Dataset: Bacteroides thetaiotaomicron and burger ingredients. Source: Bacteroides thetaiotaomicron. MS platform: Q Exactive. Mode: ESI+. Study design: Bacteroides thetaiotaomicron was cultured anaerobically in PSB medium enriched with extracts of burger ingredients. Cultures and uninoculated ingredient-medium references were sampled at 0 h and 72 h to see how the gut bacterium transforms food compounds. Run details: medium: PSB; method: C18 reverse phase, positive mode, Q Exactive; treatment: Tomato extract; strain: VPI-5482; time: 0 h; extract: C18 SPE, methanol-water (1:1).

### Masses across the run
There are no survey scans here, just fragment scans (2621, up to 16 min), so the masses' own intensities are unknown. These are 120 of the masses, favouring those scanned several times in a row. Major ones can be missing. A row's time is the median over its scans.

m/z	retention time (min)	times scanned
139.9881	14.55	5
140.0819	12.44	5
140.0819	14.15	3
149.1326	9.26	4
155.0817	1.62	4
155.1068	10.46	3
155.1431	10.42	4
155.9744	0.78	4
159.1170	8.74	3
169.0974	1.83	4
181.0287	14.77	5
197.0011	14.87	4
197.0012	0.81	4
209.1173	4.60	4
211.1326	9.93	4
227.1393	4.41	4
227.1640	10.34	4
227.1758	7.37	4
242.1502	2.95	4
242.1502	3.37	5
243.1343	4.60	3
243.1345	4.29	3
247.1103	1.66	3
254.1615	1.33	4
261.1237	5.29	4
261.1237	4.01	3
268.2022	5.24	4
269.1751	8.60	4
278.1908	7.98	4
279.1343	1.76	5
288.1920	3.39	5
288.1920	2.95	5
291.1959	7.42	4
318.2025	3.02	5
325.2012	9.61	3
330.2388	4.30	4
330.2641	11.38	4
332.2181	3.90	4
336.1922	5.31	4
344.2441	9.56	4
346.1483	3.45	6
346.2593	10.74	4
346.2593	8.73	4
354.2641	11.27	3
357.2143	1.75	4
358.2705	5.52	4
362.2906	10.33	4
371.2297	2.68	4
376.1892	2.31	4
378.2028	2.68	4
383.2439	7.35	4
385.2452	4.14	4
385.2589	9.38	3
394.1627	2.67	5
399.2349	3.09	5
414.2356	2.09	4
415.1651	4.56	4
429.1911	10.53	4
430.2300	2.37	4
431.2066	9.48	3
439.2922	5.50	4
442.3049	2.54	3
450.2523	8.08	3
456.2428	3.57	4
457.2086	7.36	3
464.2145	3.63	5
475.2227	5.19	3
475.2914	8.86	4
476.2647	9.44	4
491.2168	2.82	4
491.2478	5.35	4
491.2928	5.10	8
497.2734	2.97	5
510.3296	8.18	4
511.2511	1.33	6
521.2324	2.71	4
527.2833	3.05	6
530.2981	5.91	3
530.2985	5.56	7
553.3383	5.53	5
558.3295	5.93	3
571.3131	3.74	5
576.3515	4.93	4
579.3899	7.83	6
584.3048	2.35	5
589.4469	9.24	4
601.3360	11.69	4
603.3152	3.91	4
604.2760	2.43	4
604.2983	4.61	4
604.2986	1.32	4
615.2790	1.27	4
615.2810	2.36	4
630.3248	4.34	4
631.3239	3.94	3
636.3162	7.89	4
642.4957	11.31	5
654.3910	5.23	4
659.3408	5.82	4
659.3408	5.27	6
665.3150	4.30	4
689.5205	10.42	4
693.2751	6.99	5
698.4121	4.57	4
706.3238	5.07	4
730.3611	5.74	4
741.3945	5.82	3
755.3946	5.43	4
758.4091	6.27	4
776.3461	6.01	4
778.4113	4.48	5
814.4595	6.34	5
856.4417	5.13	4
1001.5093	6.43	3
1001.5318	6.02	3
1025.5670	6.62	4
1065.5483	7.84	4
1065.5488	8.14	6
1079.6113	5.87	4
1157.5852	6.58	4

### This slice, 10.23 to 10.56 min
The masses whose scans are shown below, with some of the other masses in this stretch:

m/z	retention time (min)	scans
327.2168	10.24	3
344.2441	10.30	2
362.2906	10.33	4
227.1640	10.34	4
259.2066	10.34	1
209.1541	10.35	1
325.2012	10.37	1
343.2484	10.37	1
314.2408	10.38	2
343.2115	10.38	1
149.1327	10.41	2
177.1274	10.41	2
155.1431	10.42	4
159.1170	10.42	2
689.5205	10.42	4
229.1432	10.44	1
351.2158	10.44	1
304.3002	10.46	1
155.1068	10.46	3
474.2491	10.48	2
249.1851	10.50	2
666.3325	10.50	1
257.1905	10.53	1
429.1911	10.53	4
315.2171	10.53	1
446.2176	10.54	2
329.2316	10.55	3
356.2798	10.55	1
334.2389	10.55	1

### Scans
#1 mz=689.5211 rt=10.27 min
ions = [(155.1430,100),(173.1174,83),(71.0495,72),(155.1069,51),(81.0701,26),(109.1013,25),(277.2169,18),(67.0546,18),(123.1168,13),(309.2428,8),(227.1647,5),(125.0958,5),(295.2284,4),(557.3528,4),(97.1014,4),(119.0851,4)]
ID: Tentative composition C38H73O10+. (p = 0.75).
Peaks: 67.0546 C5H7+; 71.0495 C4H7O+; 81.0701 C6H9+; 97.1014 C7H13+; 109.1013 C8H13+; 119.0851 C9H11+; 123.1168 C9H15+; 125.0958 C8H13O+; 155.1069 C9H15O2+; 155.1430 C10H19O+; 173.1174 C9H17O3+; 227.1647 C13H23O3+; 277.2169 C18H29O2+; 309.2428 C19H33O3+

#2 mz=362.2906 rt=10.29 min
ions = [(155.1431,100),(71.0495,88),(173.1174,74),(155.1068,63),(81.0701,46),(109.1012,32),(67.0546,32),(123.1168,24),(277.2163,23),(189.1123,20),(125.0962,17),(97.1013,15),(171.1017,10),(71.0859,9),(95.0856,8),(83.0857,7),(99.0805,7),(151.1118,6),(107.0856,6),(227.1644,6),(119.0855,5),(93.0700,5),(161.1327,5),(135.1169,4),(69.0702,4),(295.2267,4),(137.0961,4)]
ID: A weak lead: FA 19:1;O3, C19H36O5, [M+NH4]+. (p = 0.65).
Peaks: 67.0546 C5H7+; 69.0702 C5H9+; 71.0495 C4H7O+; 71.0859 C5H11+; 81.0701 C6H9+; 83.0857 C6H11+; 93.0700 C7H9+; 95.0856 C7H11+; 97.1013 C7H13+; 99.0805 C6H11O+; 107.0856 C8H11+; 109.1012 C8H13+; 119.0855 C9H11+; 123.1168 C9H15+; 125.0962 C8H13O+; 135.1169 C10H15+; 137.0961 C9H13O+; 151.1118 C10H15O+; 155.1068 C9H15O2+; 155.1431 C10H19O+; 161.1327 C12H17+; 171.1017 C9H15O3+; 173.1174 C9H17O3+; 189.1123 C9H17O4+; 277.2163 C18H29O2+; 295.2267 C18H31O3+

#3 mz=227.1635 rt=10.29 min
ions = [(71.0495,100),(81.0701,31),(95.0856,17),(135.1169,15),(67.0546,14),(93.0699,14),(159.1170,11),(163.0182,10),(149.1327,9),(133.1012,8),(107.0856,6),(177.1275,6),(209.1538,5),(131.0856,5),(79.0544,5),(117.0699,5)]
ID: A weak lead: FA 12:2;O methyl ester, C13H22O3, [M+H]+. (p = 0.59).
Peaks: 67.0546 C5H7+; 71.0495 C4H7O+; 79.0544 C6H7+; 81.0701 C6H9+; 93.0699 C7H9+; 95.0856 C7H11+; 107.0856 C8H11+; 117.0699 C9H9+; 131.0856 C10H11+; 133.1012 C10H13+; 135.1169 C10H15+ loss of C3H8O3; 149.1327 C11H17+ loss of C2H6O3; 159.1170 C12H15+; 177.1275 C12H17O+; 209.1538 C13H21O2+ loss of H2O

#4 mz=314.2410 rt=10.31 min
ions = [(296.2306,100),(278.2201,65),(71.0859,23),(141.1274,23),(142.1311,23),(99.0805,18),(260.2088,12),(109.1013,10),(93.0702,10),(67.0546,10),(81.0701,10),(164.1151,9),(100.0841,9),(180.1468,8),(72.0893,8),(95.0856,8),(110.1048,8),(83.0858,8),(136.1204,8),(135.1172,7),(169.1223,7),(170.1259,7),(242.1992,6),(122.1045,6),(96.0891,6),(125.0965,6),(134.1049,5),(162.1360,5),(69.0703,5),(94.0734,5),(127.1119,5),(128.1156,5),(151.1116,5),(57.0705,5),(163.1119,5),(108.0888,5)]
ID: Ion formula C18H33O4+; adduct and structure open. What was isolated is the M+1 isotope of that ion.

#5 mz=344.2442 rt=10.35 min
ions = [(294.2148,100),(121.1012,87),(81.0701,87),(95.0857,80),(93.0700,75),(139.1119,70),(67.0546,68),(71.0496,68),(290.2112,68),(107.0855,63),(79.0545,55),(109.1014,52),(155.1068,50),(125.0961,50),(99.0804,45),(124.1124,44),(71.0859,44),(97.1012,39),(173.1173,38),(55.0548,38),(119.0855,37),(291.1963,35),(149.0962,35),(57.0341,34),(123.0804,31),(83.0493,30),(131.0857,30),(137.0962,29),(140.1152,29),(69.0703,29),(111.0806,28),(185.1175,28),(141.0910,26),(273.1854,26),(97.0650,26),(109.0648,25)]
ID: Tentative composition C18H34NO5+. The call may need more than this one scan. (p = 0.70).
Peaks: 55.0548 C4H7+; 57.0341 C3H5O+; 67.0546 C5H7+; 69.0703 C5H9+; 71.0496 C4H7O+; 71.0859 C5H11+; 79.0545 C6H7+; 81.0701 C6H9+; 83.0493 C5H7O+; 93.0700 C7H9+; 95.0857 C7H11+; 97.0650 C6H9O+; 97.1012 C7H13+; 99.0804 C6H11O+; 107.0855 C8H11+; 109.0648 C7H9O+; 109.1014 C8H13+; 111.0806 C7H11O+; 119.0855 C9H11+; 121.1012 C9H13+; 123.0804 C8H11O+; 125.0961 C8H13O+; 131.0857 C10H11+; 137.0962 C9H13O+; 139.1119 C9H15O+; 141.0910 C8H13O2+; 149.0962 C10H13O+; 155.1068 C9H15O2+; 173.1173 C9H17O3+; 185.1175 C10H17O3+; 273.1854 C18H25O2+; 290.2112 C18H28NO2+ loss of 3 H2O; 291.1963 C18H27O3+ loss of 2 H2O + NH3

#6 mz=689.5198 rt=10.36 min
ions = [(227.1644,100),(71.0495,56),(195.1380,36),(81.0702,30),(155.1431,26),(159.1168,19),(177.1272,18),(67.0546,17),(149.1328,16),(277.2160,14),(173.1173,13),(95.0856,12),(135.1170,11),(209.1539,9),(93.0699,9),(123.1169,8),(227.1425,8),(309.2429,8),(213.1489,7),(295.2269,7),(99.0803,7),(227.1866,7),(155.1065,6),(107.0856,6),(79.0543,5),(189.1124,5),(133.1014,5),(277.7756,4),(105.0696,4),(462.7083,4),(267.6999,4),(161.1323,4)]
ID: Tentative composition C38H73O10+. (p = 0.75).
Peaks: 67.0546 C5H7+; 71.0495 C4H7O+; 79.0543 C6H7+; 81.0702 C6H9+; 93.0699 C7H9+; 95.0856 C7H11+; 99.0803 C6H11O+; 105.0696 C8H9+; 107.0856 C8H11+; 123.1169 C9H15+; 133.1014 C10H13+; 135.1170 C10H15+; 149.1328 C11H17+; 155.1065 C9H15O2+; 155.1431 C10H19O+; 159.1168 C12H15+; 161.1323 C12H17+; 173.1173 C9H17O3+; 177.1272 C12H17O+; 189.1124 C9H17O4+; 195.1380 C12H19O2+; 209.1539 C13H21O2+; 213.1489 C12H21O3+; 227.1425 C16H19O+; 227.1644 C13H23O3+; 277.2160 C18H29O2+; 295.2269 C18H31O3+; 309.2429 C19H33O3+

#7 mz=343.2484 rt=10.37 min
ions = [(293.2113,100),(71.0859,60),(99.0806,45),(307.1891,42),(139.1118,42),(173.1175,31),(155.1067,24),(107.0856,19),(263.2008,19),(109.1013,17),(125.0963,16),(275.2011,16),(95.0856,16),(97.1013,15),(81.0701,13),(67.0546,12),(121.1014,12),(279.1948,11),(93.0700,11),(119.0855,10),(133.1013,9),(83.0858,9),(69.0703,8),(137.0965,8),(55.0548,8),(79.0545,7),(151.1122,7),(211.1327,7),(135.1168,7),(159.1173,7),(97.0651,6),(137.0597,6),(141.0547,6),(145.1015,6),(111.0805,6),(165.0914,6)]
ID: Likely formula C19H34O5 ([M+H]+, ion C19H35O5+). (p = 0.94). Class: Fatty Acyls.
Peaks: 55.0548 C4H7+; 67.0546 C5H7+; 69.0703 C5H9+; 71.0859 C5H11+; 79.0545 C6H7+; 81.0701 C6H9+; 83.0858 C6H11+; 93.0700 C7H9+; 95.0856 C7H11+; 97.0651 C6H9O+; 97.1013 C7H13+; 99.0806 C6H11O+; 107.0856 C8H11+; 109.1013 C8H13+; 111.0805 C7H11O+; 119.0855 C9H11+; 121.1014 C9H13+; 125.0963 C8H13O+; 133.1013 C10H13+; 135.1168 C10H15+; 137.0597 C8H9O2+; 137.0965 C9H13O+; 139.1118 C9H15O+; 141.0547 C7H9O3+; 145.1015 C11H13+; 151.1122 C10H15O+; 155.1067 C9H15O2+; 159.1173 C12H15+; 165.0914 C10H13O2+; 173.1175 C9H17O3+; 211.1327 C12H19O3+; 263.2008 C17H27O2+; 275.2011 C18H27O2+; 279.1948 C17H27O3+; 293.2113 C18H29O3+

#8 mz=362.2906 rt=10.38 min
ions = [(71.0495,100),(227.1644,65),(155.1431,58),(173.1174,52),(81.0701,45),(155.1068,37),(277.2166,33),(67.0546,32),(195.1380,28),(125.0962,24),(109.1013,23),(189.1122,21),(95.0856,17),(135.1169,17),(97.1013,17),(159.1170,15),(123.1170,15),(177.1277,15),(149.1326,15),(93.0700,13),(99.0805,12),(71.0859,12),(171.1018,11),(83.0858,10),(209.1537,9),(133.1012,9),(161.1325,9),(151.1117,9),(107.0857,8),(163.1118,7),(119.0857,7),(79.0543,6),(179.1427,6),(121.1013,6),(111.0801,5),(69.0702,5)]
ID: A weak lead: FA 19:1;O3, C19H36O5, [M+NH4]+. (p = 0.68).
Peaks: 67.0546 C5H7+; 69.0702 C5H9+; 71.0495 C4H7O+; 71.0859 C5H11+; 79.0543 C6H7+; 81.0701 C6H9+; 83.0858 C6H11+; 93.0700 C7H9+; 95.0856 C7H11+; 97.1013 C7H13+; 99.0805 C6H11O+; 107.0857 C8H11+; 109.1013 C8H13+; 111.0801 C7H11O+; 119.0857 C9H11+; 121.1013 C9H13+; 123.1170 C9H15+; 125.0962 C8H13O+; 133.1012 C10H13+; 135.1169 C10H15+; 149.1326 C11H17+; 151.1117 C10H15O+; 155.1068 C9H15O2+; 155.1431 C10H19O+; 159.1170 C12H15+; 161.1325 C12H17+; 163.1118 C11H15O+; 171.1018 C9H15O3+; 173.1174 C9H17O3+; 177.1277 C12H17O+; 179.1427 C12H19O+; 189.1122 C9H17O4+; 195.1380 C12H19O2+; 277.2166 C18H29O2+

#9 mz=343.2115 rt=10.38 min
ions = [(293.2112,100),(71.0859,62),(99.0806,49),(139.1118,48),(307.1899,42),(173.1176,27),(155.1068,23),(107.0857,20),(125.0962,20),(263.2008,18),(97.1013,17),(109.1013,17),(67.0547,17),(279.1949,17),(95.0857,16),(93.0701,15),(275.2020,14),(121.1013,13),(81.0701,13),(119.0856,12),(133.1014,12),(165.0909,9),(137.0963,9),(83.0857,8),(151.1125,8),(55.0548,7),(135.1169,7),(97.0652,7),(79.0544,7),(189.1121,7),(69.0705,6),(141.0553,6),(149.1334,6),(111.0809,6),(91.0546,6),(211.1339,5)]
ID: Ion formula C18H31O6+; adduct and structure open. (p = 0.96).
Peaks: 55.0548 C4H7+; 67.0547 C5H7+; 69.0705 C5H9+; 71.0859 C5H11+; 79.0544 C6H7+; 81.0701 C6H9+; 83.0857 C6H11+; 91.0546 C7H7+; 93.0701 C7H9+; 95.0857 C7H11+; 97.0652 C6H9O+; 97.1013 C7H13+; 99.0806 C6H11O+; 107.0857 C8H11+; 109.1013 C8H13+; 111.0809 C7H11O+; 119.0856 C9H11+; 121.1013 C9H13+; 125.0962 C8H13O+; 133.1014 C10H13+; 135.1169 C10H15+; 137.0963 C9H13O+; 139.1118 C9H15O+; 141.0553 C7H9O3+; 149.1334 C11H17+; 151.1125 C10H15O+; 155.1068 C9H15O2+; 165.0909 C10H13O2+; 173.1176 C9H17O3+; 189.1121 C9H17O4+; 211.1339 C12H19O3+; 263.2008 C17H27O2+ loss of CH4O4; 279.1949 C17H27O3+ loss of CH2O2 + H2O; 307.1899 C18H27O4+ loss of 2 H2O

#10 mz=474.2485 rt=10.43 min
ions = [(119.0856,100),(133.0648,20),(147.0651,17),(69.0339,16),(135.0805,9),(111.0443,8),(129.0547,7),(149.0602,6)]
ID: Tentative composition C26H36NO7+. Another ion of the same compound would help confirm this. (p = 0.52).
Peaks: 69.0339 C4H5O+; 111.0443 C6H7O2+; 119.0856 C9H11+; 129.0547 C6H9O3+; 133.0648 C9H9O+; 135.0805 C9H11O+; 147.0651 C6H11O4+; 149.0602 C9H9O2+

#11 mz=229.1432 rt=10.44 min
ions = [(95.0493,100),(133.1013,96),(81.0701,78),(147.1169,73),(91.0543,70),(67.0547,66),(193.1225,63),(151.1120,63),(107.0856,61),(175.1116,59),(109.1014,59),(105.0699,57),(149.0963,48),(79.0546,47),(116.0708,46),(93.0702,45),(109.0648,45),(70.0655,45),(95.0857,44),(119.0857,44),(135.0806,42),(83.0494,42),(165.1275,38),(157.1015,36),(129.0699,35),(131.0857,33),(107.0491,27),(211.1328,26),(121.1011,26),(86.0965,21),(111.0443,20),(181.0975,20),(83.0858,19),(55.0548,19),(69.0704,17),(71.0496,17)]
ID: Neutral losses: H2O to 211.1328, 2 H2O to 193.1225, 3 H2O to 175.1116, CH2O2 + H2O to 165.1275. Fragments with one fitting formula: 165.1275 C11H17O+, 151.1120 C10H15O+, 121.1011 C9H13+, 111.0443 C6H7O2+, 109.1014 C8H13+, 109.0648 C7H9O+, 107.0856 C8H11+, 95.0857 C7H11+, 95.0493 C6H7O+, 93.0702 C7H9+, 86.0965 C5H12N+, 83.0858 C6H11+, 83.0494 C5H7O+, 81.0701 C6H9+, 79.0546 C6H7+, 71.0496 C4H7O+, 70.0655 C4H8N+, 69.0704 C5H9+, 67.0547 C5H7+, 55.0548 C4H7+. Commonly read as 86.0965 (leucine or isoleucine immonium), 70.0655 (proline immonium), though other structures fit.

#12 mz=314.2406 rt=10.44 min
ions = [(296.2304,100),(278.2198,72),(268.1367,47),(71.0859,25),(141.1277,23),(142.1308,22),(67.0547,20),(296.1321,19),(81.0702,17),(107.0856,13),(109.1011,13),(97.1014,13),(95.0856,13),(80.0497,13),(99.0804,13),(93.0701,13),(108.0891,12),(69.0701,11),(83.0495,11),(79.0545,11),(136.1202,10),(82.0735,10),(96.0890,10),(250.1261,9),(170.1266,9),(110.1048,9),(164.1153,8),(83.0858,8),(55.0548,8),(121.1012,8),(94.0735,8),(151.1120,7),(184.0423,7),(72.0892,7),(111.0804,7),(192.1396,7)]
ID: Ion formula C18H33O4+; adduct and structure open. What was isolated is the M+1 isotope of that ion.

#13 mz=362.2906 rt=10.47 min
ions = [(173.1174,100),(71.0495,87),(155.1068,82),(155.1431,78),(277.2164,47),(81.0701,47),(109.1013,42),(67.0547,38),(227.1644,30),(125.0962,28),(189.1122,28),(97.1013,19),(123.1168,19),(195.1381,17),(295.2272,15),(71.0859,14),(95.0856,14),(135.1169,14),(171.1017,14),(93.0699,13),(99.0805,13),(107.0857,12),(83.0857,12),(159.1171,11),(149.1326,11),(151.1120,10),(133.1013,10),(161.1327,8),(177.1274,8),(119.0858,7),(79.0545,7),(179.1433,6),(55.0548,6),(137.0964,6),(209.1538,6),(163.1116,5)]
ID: A weak lead: FA 19:1;O3, C19H36O5, [M+NH4]+. (p = 0.65).
Peaks: 55.0548 C4H7+; 67.0547 C5H7+; 71.0495 C4H7O+; 71.0859 C5H11+; 79.0545 C6H7+; 81.0701 C6H9+; 83.0857 C6H11+; 93.0699 C7H9+; 95.0856 C7H11+; 97.1013 C7H13+; 99.0805 C6H11O+; 107.0857 C8H11+; 109.1013 C8H13+; 119.0858 C9H11+; 123.1168 C9H15+; 125.0962 C8H13O+; 133.1013 C10H13+; 135.1169 C10H15+; 137.0964 C9H13O+; 149.1326 C11H17+; 151.1120 C10H15O+; 155.1068 C9H15O2+; 155.1431 C10H19O+; 159.1171 C12H15+; 161.1327 C12H17+; 163.1116 C11H15O+; 171.1017 C9H15O3+; 173.1174 C9H17O3+; 177.1274 C12H17O+; 179.1433 C12H19O+; 189.1122 C9H17O4+; 195.1381 C12H19O2+; 277.2164 C18H29O2+; 295.2272 C18H31O3+

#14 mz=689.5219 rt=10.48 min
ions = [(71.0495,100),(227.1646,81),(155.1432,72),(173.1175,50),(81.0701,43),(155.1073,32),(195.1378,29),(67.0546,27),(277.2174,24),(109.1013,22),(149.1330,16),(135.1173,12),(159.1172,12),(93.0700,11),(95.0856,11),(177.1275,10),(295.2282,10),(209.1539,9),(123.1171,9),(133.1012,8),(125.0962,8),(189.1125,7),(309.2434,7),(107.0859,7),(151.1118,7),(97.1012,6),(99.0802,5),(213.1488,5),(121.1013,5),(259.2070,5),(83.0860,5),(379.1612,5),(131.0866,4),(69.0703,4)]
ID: Tentative composition C38H73O10+. (p = 0.75).
Peaks: 67.0546 C5H7+; 69.0703 C5H9+; 71.0495 C4H7O+; 81.0701 C6H9+; 83.0860 C6H11+; 93.0700 C7H9+; 95.0856 C7H11+; 97.1012 C7H13+; 99.0802 C6H11O+; 107.0859 C8H11+; 109.1013 C8H13+; 121.1013 C9H13+; 123.1171 C9H15+; 125.0962 C8H13O+; 131.0866 C10H11+; 133.1012 C10H13+; 135.1173 C10H15+; 149.1330 C11H17+; 151.1118 C10H15O+; 155.1073 C9H15O2+; 155.1432 C10H19O+; 159.1172 C12H15+; 173.1175 C9H17O3+; 177.1275 C12H17O+; 189.1125 C9H17O4+; 195.1378 C12H19O2+; 209.1539 C13H21O2+; 213.1488 C12H21O3+; 227.1646 C13H23O3+; 277.2174 C18H29O2+; 295.2282 C18H31O3+; 309.2434 C19H33O3+; 379.1612 C16H27O10+

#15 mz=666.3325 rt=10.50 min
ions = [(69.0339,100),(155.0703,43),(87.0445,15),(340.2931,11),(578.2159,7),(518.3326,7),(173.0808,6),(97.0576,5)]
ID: Likely formula C30H48O15 ([M+NH4]+, ion C30H52NO15+). (p = 0.93). Class: Carboxylic acids and derivatives.
Peaks: 69.0339 C4H5O+; 87.0445 C4H7O2+; 155.0703 C8H11O3+; 173.0808 C8H13O4+; 518.3326 C26H48NO9+
Ranked candidates for C30H48O15 [M+NH4]+: CCOC(=O)CC(C)OC(=O)CC(C)OC(=O)CC(C)OC(=O)CC(C)OC(=O)CC(C)OC(=O)CC(C)OC(=O)CC(C)O (in silico) (0.17); something else (0.83)

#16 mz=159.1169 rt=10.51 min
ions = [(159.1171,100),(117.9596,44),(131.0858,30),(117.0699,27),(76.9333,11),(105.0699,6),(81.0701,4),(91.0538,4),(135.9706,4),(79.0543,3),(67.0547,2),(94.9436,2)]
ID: Ion formula C12H15+; adduct and structure open. (p = 0.96).
Peaks: 67.0547 C5H7+ loss of C7H8; 79.0543 C6H7+ loss of C6H8; 81.0701 C6H9+ loss of C6H6; 91.0538 C7H7+ loss of C5H8; 105.0699 C8H9+ loss of C4H6; 117.0699 C9H9+ loss of C3H6; 131.0858 C10H11+ loss of C2H4; 159.1171 precursor

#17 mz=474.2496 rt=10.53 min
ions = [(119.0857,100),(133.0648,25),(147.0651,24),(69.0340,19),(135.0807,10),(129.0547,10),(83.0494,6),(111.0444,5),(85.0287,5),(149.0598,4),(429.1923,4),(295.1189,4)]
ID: Tentative composition C26H36NO7+. Another ion of the same compound would help confirm this. (p = 0.55).
Peaks: 69.0340 C4H5O+; 83.0494 C5H7O+; 85.0287 C4H5O2+; 111.0444 C6H7O2+; 119.0857 C9H11+; 129.0547 C6H9O3+; 133.0648 C9H9O+; 135.0807 C9H11O+; 147.0651 C6H11O4+; 149.0598 C9H9O2+; 295.1189 C15H19O6+; 429.1923 C24H29O7+ loss of C2H7N

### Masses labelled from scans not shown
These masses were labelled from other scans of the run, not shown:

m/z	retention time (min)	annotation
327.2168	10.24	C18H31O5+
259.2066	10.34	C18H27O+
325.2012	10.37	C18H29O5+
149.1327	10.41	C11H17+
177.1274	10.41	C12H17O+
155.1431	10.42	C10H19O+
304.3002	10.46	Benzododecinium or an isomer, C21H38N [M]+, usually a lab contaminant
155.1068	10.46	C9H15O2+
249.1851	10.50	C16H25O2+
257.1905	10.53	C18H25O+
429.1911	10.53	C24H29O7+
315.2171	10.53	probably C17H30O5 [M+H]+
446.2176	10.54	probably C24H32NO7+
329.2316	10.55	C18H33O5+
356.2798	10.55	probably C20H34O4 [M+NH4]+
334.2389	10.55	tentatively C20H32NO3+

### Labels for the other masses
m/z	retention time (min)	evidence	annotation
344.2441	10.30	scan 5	tentatively C18H34NO5+
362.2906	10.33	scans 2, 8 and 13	tentatively FA 19:1;O3, C19H36O5 [M+NH4]+
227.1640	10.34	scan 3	tentatively FA 12:2;O methyl ester, C13H22O3 [M+H]+
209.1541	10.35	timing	probably [M+H-H2O]+ of the molecule that gives 227.1640 (tentatively FA 12:2;O methyl ester)
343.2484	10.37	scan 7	probably C19H34O5 [M+H]+
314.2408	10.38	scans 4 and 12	perhaps an isotope peak of C18H33O4+
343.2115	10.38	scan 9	C18H31O6+
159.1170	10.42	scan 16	C12H15+
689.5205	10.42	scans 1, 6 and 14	tentatively C38H73O10+
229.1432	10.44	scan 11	unknown
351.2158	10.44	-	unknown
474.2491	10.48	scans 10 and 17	tentatively C26H36NO7+
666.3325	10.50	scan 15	probably C30H48O15 [M+NH4]+

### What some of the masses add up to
- At 10.34 min, 2 masses probably come from one molecule, tentatively FA 12:2;O methyl ester (C13H22O3): 227.1640 [M+H]+ and 209.1541 [M+H-H2O]+.